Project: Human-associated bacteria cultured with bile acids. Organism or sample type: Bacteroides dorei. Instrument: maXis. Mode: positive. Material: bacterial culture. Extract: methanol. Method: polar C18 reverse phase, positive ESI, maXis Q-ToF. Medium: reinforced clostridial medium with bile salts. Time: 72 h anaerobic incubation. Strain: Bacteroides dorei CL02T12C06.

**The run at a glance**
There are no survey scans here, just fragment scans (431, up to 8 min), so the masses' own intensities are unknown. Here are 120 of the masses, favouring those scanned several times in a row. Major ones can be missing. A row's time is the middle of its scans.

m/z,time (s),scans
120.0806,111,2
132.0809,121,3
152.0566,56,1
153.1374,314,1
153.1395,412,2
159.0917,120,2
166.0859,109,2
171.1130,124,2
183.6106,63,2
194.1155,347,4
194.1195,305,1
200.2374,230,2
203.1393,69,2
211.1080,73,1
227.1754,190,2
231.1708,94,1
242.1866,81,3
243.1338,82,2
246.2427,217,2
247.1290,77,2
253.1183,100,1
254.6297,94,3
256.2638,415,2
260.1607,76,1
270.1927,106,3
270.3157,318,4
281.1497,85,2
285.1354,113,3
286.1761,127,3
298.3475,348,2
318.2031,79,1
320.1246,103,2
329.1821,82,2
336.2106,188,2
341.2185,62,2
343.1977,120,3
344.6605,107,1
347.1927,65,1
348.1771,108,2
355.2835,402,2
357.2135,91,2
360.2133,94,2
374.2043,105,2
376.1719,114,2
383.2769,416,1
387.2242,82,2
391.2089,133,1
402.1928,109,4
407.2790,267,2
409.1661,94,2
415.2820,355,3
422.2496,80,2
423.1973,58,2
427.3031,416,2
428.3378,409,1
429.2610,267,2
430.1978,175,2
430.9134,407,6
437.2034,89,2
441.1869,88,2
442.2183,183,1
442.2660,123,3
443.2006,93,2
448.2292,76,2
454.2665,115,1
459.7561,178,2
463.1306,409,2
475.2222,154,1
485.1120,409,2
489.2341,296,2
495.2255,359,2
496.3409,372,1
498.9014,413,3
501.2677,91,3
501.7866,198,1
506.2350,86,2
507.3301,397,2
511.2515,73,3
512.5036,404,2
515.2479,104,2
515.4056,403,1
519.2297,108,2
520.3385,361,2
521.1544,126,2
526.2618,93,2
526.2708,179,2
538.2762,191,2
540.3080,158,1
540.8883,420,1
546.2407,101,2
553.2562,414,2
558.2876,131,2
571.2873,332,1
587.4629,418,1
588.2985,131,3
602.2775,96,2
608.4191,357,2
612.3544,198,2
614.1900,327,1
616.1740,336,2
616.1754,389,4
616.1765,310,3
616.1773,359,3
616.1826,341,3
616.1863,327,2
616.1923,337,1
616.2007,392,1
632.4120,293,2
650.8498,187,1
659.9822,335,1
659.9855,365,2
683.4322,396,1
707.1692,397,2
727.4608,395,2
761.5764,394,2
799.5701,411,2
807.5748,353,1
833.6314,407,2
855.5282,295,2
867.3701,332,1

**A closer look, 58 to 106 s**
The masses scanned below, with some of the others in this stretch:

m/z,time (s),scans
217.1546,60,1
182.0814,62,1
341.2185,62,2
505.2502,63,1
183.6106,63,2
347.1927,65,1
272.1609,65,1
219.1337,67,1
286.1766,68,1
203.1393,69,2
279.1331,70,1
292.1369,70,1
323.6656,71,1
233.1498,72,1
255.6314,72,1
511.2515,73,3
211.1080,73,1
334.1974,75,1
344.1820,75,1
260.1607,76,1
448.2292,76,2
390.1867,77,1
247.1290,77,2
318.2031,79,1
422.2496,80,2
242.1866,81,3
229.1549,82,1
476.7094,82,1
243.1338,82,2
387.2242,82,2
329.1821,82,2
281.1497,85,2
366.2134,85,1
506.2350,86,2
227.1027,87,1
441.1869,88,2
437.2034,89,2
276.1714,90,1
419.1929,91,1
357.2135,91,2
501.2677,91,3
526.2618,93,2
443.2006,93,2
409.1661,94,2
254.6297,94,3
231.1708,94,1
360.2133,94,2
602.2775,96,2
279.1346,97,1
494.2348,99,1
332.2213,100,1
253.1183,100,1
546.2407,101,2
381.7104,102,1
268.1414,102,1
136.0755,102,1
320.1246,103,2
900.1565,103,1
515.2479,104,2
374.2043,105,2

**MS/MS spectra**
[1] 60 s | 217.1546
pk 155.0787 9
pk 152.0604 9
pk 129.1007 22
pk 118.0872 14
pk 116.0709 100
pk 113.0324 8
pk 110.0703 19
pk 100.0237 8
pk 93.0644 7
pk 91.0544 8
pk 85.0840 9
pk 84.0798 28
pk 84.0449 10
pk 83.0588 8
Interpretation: Ion C10H21N2O3+, likely [M+H]+ of C10H20N2O3; structure open. Estimated probability 0.80. Likely class: Carboxylic acids and derivatives. This scan alone may not settle the call.
Possible structures for C10H20N2O3 [M+H]+ (probability): 0.12 Lys-C4:0, CCCC(=O)NC(CCCCN)C(=O)O; 0.04 Ornithine-C5:0, CCCCC(=O)NC(CCCN)C(=O)O; 0.84 something else
Peak formulas, by exact mass: 84.0449 C4H6NO+ (loss of C6H15NO2); 84.0798 C5H10N+ (loss of C5H11NO3); 91.0544 C7H7+; 116.0709 C5H10NO2+ (loss of C5H11NO); 118.0872 C5H12NO2+ (loss of C5H9NO)

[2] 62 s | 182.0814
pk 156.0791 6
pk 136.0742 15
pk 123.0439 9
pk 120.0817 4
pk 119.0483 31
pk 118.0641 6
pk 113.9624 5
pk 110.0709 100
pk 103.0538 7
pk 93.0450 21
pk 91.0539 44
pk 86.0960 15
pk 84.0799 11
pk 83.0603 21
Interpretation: Ion C9H12NO3+, likely [M+H]+ of C9H11NO3; structure open. Much of the strong signal is not assigned to this ion.

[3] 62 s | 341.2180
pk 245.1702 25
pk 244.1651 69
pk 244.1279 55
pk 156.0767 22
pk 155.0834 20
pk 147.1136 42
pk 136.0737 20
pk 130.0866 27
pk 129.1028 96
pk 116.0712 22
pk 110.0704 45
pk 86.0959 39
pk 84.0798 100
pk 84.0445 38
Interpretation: [M+H]+ of C16H28N4O4; a weak lead is prolylprolyllysine, NCCCCC(NC(=O)C1CCCN1C(=O)C1CCCN1)C(=O)O or something close to it. This scan alone may not settle the call. Estimated probability 0.69.
Possible structures for C16H28N4O4 [M+H]+ (probability): 0.32 prolylprolyllysine, NCCCCC(NC(=O)C1CCCN1C(=O)C1CCCN1)C(=O)O; 0.68 something else
Peak formulas, by exact mass: 84.0445 C4H6NO+; 84.0798 C5H10N+; 86.0959 C5H12N+; 110.0704 C5H8N3+; 116.0712 C5H10NO2+; 129.1028 C6H13N2O+; 130.0866 C6H12NO2+; 147.1136 C6H15N2O2+ (loss of C10H14N2O2); 156.0767 C6H10N3O2+ (loss of C10H19NO2); 244.1651 C11H22N3O3+ (loss of C5H7NO)

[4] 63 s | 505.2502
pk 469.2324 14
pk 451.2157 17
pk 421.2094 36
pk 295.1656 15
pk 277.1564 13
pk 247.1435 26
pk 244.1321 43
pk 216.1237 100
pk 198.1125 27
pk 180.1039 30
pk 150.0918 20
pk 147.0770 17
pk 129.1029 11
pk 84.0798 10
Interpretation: Ion C21H37N4O10+, likely [M+H]+ of C21H36N4O10; structure open. Estimated probability 0.90. Likely class: Carboxylic acids and derivatives.
Possible structures for C21H36N4O10 [M+H]+ (probability): 0.05 CC(C)C(NCC(=O)C(O)C(O)C(O)CO)C(=O)N1CCCC1C(=O)NC(CCC(N)=O)C(=O)O (in silico); 0.05 CC(C)C(NCC1(O)OCC(O)C(O)C1O)C(=O)N1CCCC1C(=O)NC(CCC(N)=O)C(=O)O (in silico); 0.90 something else
Peak formulas, by exact mass: 84.0798 C5H10N+; 129.1029 C6H13N2O+; 147.0770 C5H11N2O3+; 150.0918 C9H12NO+; 198.1125 C10H16NO3+; 216.1237 C10H18NO4+; 244.1321 C13H16N4O+•; 247.1435 C14H19N2O2+; 277.1564 C18H19N3+•; 295.1656 C15H23N2O4+; 421.2094 C20H29N4O6+; 451.2157 C18H33N3O10+•

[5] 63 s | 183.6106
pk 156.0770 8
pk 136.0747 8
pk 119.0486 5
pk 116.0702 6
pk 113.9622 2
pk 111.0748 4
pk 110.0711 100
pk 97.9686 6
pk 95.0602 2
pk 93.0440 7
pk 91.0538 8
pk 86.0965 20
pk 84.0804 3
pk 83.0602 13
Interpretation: No annotation.

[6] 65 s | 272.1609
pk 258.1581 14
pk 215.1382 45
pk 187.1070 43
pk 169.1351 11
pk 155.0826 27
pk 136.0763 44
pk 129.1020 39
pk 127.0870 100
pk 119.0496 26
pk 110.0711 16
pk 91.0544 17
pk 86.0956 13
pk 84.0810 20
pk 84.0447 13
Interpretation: [M+H]+ of C12H21N3O4; a weak lead is Gly-Pro-Val, CC(C)C(NC(=O)C1CCCN1C(=O)CN)C(=O)O or something close to it. Estimated probability 0.63.
Peak formulas, by exact mass: 84.0447 C4H6NO+ (loss of C8H16N2O3); 84.0810 C5H10N+ (loss of C7H12N2O4); 86.0956 C5H12N+ (loss of C7H10N2O4); 91.0544 C7H7+ (loss of C5H15N3O4); 110.0711 C5H8N3+ (loss of C7H14O4); 119.0496 C8H7O+; 127.0870 C6H11N2O+ (loss of C6H11NO3); 129.1020 C6H13N2O+ (loss of C6H9NO3); 136.0763 C8H10NO+ (loss of C4H12N2O3); 187.1070 C8H15N2O3+ (loss of C4H7NO); 215.1382 C10H19N2O3+ (loss of C2H3NO)

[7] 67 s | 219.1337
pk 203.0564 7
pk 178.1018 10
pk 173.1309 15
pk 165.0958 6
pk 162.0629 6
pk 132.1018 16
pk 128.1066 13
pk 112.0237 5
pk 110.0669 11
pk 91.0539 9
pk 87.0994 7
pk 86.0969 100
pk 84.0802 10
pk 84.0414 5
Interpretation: Ion C9H19N2O4+, likely [M+H]+ of C9H18N2O4; structure open. Estimated probability 0.83. Likely class: Carboxylic acids and derivatives. This scan alone may not settle the call.
Peak formulas, by exact mass: 84.0802 C5H10N+ (loss of C4H9NO4); 86.0969 C5H12N+ (loss of C4H7NO4); 91.0539 C7H7+; 128.1066 C7H14NO+ (loss of C2H5NO3); 132.1018 C6H14NO2+ (loss of C3H5NO2)

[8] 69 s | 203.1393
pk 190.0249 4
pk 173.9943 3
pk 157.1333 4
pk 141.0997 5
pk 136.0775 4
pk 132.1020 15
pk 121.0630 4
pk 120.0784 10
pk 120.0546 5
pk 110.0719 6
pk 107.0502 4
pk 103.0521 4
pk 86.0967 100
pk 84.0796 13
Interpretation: Ion C9H19N2O3+, likely [M+H]+ of C9H18N2O3; structure open. Estimated probability 0.89. Likely class: Carboxylic acids and derivatives.
Peak formulas, by exact mass: 86.0967 C5H12N+ (loss of C4H7NO3); 132.1020 C6H14NO2+ (loss of C3H5NO); 157.1333 C8H17N2O+ (loss of CH2O2)

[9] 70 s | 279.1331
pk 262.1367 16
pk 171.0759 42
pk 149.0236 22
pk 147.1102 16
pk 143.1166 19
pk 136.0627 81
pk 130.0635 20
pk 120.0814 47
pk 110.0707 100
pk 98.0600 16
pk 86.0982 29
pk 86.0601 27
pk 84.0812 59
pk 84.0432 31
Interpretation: Low-mass fragments fit 171.0759 C7H11N2O3+, 98.0600 C5H8NO+, 86.0601 C4H8NO+, 84.0812 C5H10N+. Possible markers: 84.0812 (lysine or pipecolate immonium).

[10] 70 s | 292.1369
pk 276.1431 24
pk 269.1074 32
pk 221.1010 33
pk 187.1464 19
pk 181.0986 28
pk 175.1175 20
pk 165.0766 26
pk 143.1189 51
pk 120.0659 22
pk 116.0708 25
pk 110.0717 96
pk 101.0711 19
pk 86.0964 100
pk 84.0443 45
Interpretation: Low-mass fragments fit 165.0766 C7H9N4O+, 120.0659 C4H10NO3+, 116.0708 C5H10NO2+, 110.0717 C5H8N3+, 101.0711 C4H9N2O+, 86.0964 C5H12N+, 84.0443 C4H6NO+. Possible markers: 110.0717 (histidine immonium), 86.0964 (leucine or isoleucine immonium), 84.0443 (glutamate or glutamine fragment).

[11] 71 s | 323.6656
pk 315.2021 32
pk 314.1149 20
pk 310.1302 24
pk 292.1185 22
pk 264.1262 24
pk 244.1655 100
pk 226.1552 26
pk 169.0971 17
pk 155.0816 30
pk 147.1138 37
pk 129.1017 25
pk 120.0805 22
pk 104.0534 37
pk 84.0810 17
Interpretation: Low-mass fragments fit 120.0805 C8H10N+, 84.0810 C5H10N+. Possible markers: 120.0805 (phenylalanine immonium), 84.0810 (lysine or pipecolate immonium).

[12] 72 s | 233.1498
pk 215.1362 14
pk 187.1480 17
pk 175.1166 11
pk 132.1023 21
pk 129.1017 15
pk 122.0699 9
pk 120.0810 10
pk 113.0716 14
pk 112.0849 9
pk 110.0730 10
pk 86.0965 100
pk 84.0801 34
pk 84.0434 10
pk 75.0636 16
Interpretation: Ion C10H21N2O4+, likely [M+H]+ of C10H20N2O4; structure open. Estimated probability 0.89. Likely class: Carboxylic acids and derivatives.
Peak formulas, by exact mass: 84.0434 C4H6NO+ (loss of C6H15NO3); 84.0801 C5H10N+ (loss of C5H11NO4); 86.0965 C5H12N+ (loss of C5H9NO4); 113.0716 C5H9N2O+ (loss of C5H12O3); 120.0810 C8H10N+; 129.1017 C6H13N2O+ (loss of C4H8O3); 132.1023 C6H14NO2+ (loss of C4H7NO2)

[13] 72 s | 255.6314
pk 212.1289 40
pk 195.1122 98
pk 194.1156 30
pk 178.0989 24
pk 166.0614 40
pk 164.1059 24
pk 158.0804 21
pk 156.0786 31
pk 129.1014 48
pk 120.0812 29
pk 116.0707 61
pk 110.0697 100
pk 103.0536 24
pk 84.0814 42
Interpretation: No confident match or formula.

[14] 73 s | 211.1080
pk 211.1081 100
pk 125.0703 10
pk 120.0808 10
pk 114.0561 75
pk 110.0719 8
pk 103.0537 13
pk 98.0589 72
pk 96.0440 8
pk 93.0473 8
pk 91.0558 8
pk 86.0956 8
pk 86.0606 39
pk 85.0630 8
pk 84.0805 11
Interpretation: Ion formula C10H15N2O3+; adduct and structure open. This scan alone may not settle the call.

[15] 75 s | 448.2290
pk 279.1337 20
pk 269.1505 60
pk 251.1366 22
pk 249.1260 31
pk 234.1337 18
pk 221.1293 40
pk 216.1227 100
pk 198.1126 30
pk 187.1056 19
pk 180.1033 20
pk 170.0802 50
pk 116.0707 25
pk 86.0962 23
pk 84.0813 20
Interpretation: Ion C19H34N3O9+, likely [M+H]+ of C19H33N3O9; structure open. Estimated probability 0.85.
Possible structures for C19H33N3O9 [M+H]+ (probability): 0.18 CC(NC(=O)C(NCC(=O)C(O)C(O)C(O)CO)C(C)C)C(=O)N1CCCC1C(=O)O (in silico); 0.82 something else
Peak formulas, by exact mass: 84.0813 C5H10N+; 86.0962 C5H12N+; 116.0707 C5H10NO2+; 170.0802 C8H12NO3+; 198.1126 C10H16NO3+; 216.1227 C10H18NO4+; 221.1293 C12H17N2O2+; 234.1337 C10H20NO5+; 269.1505 C13H21N2O4+ (loss of C6H13NO5)

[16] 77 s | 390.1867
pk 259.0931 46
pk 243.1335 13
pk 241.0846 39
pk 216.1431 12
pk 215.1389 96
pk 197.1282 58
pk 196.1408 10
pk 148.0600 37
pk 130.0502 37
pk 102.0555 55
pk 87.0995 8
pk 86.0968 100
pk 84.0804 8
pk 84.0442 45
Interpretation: [M+H]+ of C16H27N3O8; a weak lead is Glu-Leu-Glu, CC(C)CC(NC(=O)C(N)CCC(=O)O)C(=O)NC(CCC(=O)O)C(=O)O or something close to it. Estimated probability 0.60. Likely class: Polypeptides.
Peak formulas, by exact mass: 84.0442 C4H6NO+; 84.0804 C5H10N+; 86.0968 C5H12N+; 102.0555 C4H8NO2+; 130.0502 C5H8NO3+; 148.0600 C5H10NO4+; 197.1282 C10H17N2O2+ (loss of C6H11NO6); 215.1389 C10H19N2O3+ (loss of C6H9NO5); 241.0846 C13H11N3O2+•; 243.1335 C11H19N2O4+ (loss of C5H9NO4); 259.0931 C10H15N2O6+ (loss of C6H13NO2)

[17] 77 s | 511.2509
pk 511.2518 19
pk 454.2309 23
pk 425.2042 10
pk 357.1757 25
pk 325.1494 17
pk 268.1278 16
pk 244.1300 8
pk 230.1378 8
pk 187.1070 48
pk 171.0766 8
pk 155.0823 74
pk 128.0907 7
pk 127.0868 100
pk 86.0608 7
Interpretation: [M+H]+ of C22H34N6O8; a weak lead is CC(NC(=O)C1CCCN1C(=O)CNC(=O)C1CC(O)CN1C(=O)C1CCCN1C(=O)CN)C(=O)O or something close to it. Estimated probability 0.68.
Peak formulas, by exact mass: 86.0608 C4H8NO+; 127.0868 C6H11N2O+; 155.0823 C7H11N2O2+; 171.0766 C7H11N2O3+; 187.1070 C8H15N2O3+; 230.1378 C11H20NO4+; 244.1300 C10H18N3O4+; 268.1278 C10H16N6O3+•; 511.2518 precursor

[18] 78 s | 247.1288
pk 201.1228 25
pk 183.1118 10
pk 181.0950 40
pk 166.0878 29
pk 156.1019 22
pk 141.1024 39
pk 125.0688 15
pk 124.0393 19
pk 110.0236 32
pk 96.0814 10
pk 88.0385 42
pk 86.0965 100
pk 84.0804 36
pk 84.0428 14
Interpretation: [M+H]+ of C10H18N2O5; probably aspartylleucine, CC(C)CC(NC(=O)C(N)CC(=O)O)C(=O)O or a near isomer. Estimated probability 0.79. Likely class: Carboxylic acids and derivatives.
Possible structures for C10H18N2O5 [M+H]+ (probability): 0.37 aspartylleucine, CC(C)CC(NC(=O)C(N)CC(=O)O)C(=O)O; 0.04 Asp-Ile, CCC(C)C(NC(=O)C(N)CC(=O)O)C(=O)O; 0.59 something else
Peak formulas, by exact mass: 84.0804 C5H10N+ (loss of C5H9NO5); 86.0965 C5H12N+ (loss of C5H7NO5); 88.0385 C3H6NO2+ (loss of C7H13NO3); 96.0814 C6H10N+ (loss of C4H9NO5); 110.0236 C5H4NO2+; 124.0393 C6H6NO2+; 141.1024 C7H13N2O+ (loss of C3H6O4); 156.1019 C8H14NO2+ (loss of C2H5NO3); 183.1118 C9H15N2O2+ (loss of CH2O2 + H2O); 201.1228 C9H17N2O3+ (loss of CH2O2)

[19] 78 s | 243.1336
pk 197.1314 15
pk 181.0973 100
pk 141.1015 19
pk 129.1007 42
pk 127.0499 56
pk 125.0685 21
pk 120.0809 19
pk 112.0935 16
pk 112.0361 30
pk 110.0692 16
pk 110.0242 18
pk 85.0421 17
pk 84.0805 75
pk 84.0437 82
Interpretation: Ion C11H19N2O4+, likely [M+H]+ of C11H18N2O4; structure open. This scan alone may not settle the call. Estimated probability 0.73.
Peak formulas, by exact mass: 84.0437 C4H6NO+ (loss of C7H13NO3); 84.0805 C5H10N+ (loss of C6H9NO4); 110.0242 C5H4NO2+ (loss of C6H15NO2); 120.0809 C8H10N+ (loss of C3H9NO4); 127.0499 C5H7N2O2+ (loss of C6H12O2); 141.1015 C7H13N2O+ (loss of C4H6O3); 181.0973 C9H13N2O2+ (loss of C2H6O2)

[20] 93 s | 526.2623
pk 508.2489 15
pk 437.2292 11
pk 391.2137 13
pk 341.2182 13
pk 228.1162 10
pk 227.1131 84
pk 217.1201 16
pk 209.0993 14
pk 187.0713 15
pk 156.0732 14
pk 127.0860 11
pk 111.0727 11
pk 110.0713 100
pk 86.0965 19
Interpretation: [M+H]+ of C22H35N7O8; a weak lead is CC(C)CC(NC(=O)CNC(=O)C(N)CCC(=O)O)C(=O)NC(Cc1cnc[nH]1)C(=O)NC(C)C(=O)O or something close to it. Estimated probability 0.50. Likely class: Polypeptides.
Possible structures for C22H35N7O8 [M+H]+ (probability): 0.13 CC(C)CC(NC(=O)CNC(=O)C(N)CCC(=O)O)C(=O)NC(Cc1cnc[nH]1)C(=O)NC(C)C(=O)O; 0.87 something else
Peak formulas, by exact mass: 86.0965 C5H12N+; 110.0713 C5H8N3+; 127.0860 C6H11N2O+; 187.0713 C7H11N2O4+; 217.1201 C10H13N6+; 341.2182 C16H29N4O4+ (loss of C6H7N3O4)

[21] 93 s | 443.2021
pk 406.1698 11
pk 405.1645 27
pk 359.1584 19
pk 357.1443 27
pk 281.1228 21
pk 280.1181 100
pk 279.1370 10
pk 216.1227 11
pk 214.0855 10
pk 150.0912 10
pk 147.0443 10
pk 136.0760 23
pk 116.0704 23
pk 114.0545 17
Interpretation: Best ion formula, uncertain: C20H31N2O9+. Estimated probability 0.72.
Possible structures for C20H30N2O9 [M+H]+ (probability): 0.06 CC(C)C(NC(=O)C(Cc1ccc(O)cc1)NCC(=O)C(O)C(O)C(O)CO)C(=O)O (in silico); 0.05 CC(C)C(NC(=O)C(Cc1ccc(O)cc1)NCC1(O)OC(CO)C(O)C1O)C(=O)O (in silico); 0.89 something else
Peak formulas, by exact mass: 114.0545 C5H8NO2+; 116.0704 C5H10NO2+; 136.0760 C8H10NO+; 147.0443 C9H7O2+; 150.0912 C9H12NO+; 214.0855 C13H12NO2+; 216.1227 C10H18NO4+; 279.1370 C19H19O2+; 280.1181 C14H18NO5+ (loss of C6H13NO4); 357.1443 C19H21N2O5+; 359.1584 C16H25NO8+•

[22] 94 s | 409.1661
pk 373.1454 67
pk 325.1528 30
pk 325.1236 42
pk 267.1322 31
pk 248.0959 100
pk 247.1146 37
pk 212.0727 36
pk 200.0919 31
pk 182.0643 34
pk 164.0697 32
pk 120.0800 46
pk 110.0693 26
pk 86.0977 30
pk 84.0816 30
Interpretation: Neutral losses: 2 H2O to 373.1454.

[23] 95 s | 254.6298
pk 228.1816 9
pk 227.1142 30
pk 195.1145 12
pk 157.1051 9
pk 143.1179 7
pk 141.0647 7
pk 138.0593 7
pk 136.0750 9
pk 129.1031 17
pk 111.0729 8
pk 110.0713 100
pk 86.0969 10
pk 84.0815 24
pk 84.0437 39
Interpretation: Not annotated.

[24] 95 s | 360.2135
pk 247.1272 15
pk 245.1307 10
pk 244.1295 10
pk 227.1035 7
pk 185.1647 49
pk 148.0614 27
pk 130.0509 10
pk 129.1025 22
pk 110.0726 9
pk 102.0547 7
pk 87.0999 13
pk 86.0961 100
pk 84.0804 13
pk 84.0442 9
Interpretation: Ion C16H30N3O6+, likely [M+H]+ of C16H29N3O6; structure open. Estimated probability 0.92.
Possible structures for C16H29N3O6 [M+H]+ (probability): 0.18 Leu-Val-Glu, CC(C)CC(N)C(=O)NC(C(=O)NC(CCC(=O)O)C(=O)O)C(C)C; 0.09 Ile-Val-Glu, CCC(C)C(N)C(=O)NC(C(=O)NC(CCC(=O)O)C(=O)O)C(C)C; 0.04 Val-Leu-Glu, CC(C)CC(NC(=O)C(N)C(C)C)C(=O)NC(CCC(=O)O)C(=O)O; 0.69 something else
Peak formulas, by exact mass: 84.0442 C4H6NO+; 84.0804 C5H10N+; 86.0961 C5H12N+; 102.0547 C4H8NO2+; 129.1025 C6H13N2O+; 148.0614 C5H10NO4+; 185.1647 C10H21N2O+ (loss of C6H9NO5); 227.1035 C10H15N2O4+ (loss of C6H15NO2); 244.1295 C10H18N3O4+ (loss of C6H12O2)

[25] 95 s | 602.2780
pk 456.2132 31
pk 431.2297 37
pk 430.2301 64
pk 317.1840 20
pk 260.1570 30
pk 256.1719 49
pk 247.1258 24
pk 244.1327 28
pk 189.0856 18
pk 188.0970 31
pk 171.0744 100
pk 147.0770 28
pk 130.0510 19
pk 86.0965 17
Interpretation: Ion C24H40N7O11+, likely [M+H]+ of C24H39N7O11; structure open. Estimated probability 0.90. Likely class: Carboxylic acids and derivatives. This scan alone may not settle the call.
Peak formulas, by exact mass: 86.0965 C5H12N+; 147.0770 C5H11N2O3+; 171.0744 C5H9N5O2+•; 244.1327 C15H18NO2+; 430.2301 C18H32N5O7+ (loss of C6H8N2O4); 431.2297 C22H31N4O5+ (loss of C2H9N3O6)

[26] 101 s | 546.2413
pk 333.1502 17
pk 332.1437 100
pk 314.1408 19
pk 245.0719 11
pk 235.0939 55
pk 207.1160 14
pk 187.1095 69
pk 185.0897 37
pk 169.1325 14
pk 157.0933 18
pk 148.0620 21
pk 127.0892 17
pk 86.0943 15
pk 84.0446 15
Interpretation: Best ion formula, uncertain: C22H36N5O11+. This scan alone may not settle the call.

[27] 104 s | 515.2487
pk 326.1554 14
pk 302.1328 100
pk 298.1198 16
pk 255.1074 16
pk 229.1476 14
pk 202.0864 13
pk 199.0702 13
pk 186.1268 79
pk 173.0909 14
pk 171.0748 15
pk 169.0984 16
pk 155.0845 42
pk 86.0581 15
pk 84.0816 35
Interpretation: Not annotated.

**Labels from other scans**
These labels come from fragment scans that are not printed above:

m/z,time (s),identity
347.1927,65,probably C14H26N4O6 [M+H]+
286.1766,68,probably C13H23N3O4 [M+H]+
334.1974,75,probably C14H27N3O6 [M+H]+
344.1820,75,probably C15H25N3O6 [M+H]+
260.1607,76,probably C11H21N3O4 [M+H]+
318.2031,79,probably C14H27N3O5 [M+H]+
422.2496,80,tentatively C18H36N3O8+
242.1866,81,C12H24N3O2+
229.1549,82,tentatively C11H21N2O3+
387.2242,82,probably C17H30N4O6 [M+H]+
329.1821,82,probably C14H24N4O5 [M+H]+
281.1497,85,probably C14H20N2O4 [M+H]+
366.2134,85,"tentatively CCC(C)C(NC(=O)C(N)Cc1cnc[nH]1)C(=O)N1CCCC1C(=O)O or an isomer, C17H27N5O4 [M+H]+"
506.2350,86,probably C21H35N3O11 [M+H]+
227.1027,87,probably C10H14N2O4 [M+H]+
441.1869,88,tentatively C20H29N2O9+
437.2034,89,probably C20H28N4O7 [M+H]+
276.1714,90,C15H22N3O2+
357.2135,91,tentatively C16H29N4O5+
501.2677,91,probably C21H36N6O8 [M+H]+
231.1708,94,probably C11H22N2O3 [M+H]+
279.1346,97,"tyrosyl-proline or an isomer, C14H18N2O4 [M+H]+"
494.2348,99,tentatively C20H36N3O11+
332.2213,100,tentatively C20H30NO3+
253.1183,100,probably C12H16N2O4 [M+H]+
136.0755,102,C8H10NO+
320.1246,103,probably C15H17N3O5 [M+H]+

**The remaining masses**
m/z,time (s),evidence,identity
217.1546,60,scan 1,probably C10H20N2O3 [M+H]+
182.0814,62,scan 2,probably C9H11NO3 [M+H]+ (the spectrum may be mixed)
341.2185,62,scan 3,"tentatively prolylprolyllysine or an isomer, C16H28N4O4 [M+H]+"
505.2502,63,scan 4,probably C21H36N4O10 [M+H]+
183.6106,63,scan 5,unknown
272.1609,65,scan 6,"tentatively Gly-Pro-Val or an isomer, C12H21N3O4 [M+H]+"
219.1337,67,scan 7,probably C9H18N2O4 [M+H]+
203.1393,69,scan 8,probably C9H18N2O3 [M+H]+
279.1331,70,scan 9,unknown
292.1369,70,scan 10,unknown
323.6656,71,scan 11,unknown
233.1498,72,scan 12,probably C10H20N2O4 [M+H]+
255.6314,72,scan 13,unknown
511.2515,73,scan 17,"tentatively CC(NC(=O)C1CCCN1C(=O)CNC(=O)C1CC(O)CN1C(=O)C1CCCN1C(=O)CN)C(=O)O or an isomer, C22H34N6O8 [M+H]+"
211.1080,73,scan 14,probably C10H15N2O3+
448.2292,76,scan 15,probably C19H33N3O9 [M+H]+
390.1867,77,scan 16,"tentatively Glu-Leu-Glu or an isomer, C16H27N3O8 [M+H]+"
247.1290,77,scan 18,"likely aspartylleucine or an isomer, C10H18N2O5 [M+H]+"
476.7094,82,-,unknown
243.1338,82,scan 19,probably C11H18N2O4 [M+H]+
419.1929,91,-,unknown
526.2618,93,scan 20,"tentatively CC(C)CC(NC(=O)CNC(=O)C(N)CCC(=O)O)C(=O)NC(Cc1cnc[nH]1)C(=O)NC(C)C(=O)O or an isomer, C22H35N7O8 [M+H]+"
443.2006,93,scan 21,tentatively C20H31N2O9+
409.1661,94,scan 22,unknown
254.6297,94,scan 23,unknown
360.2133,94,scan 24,probably C16H29N3O6 [M+H]+
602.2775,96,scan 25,probably C24H39N7O11 [M+H]+
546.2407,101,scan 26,tentatively C22H36N5O11+
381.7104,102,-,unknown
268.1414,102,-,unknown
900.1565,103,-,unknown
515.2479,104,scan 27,unknown
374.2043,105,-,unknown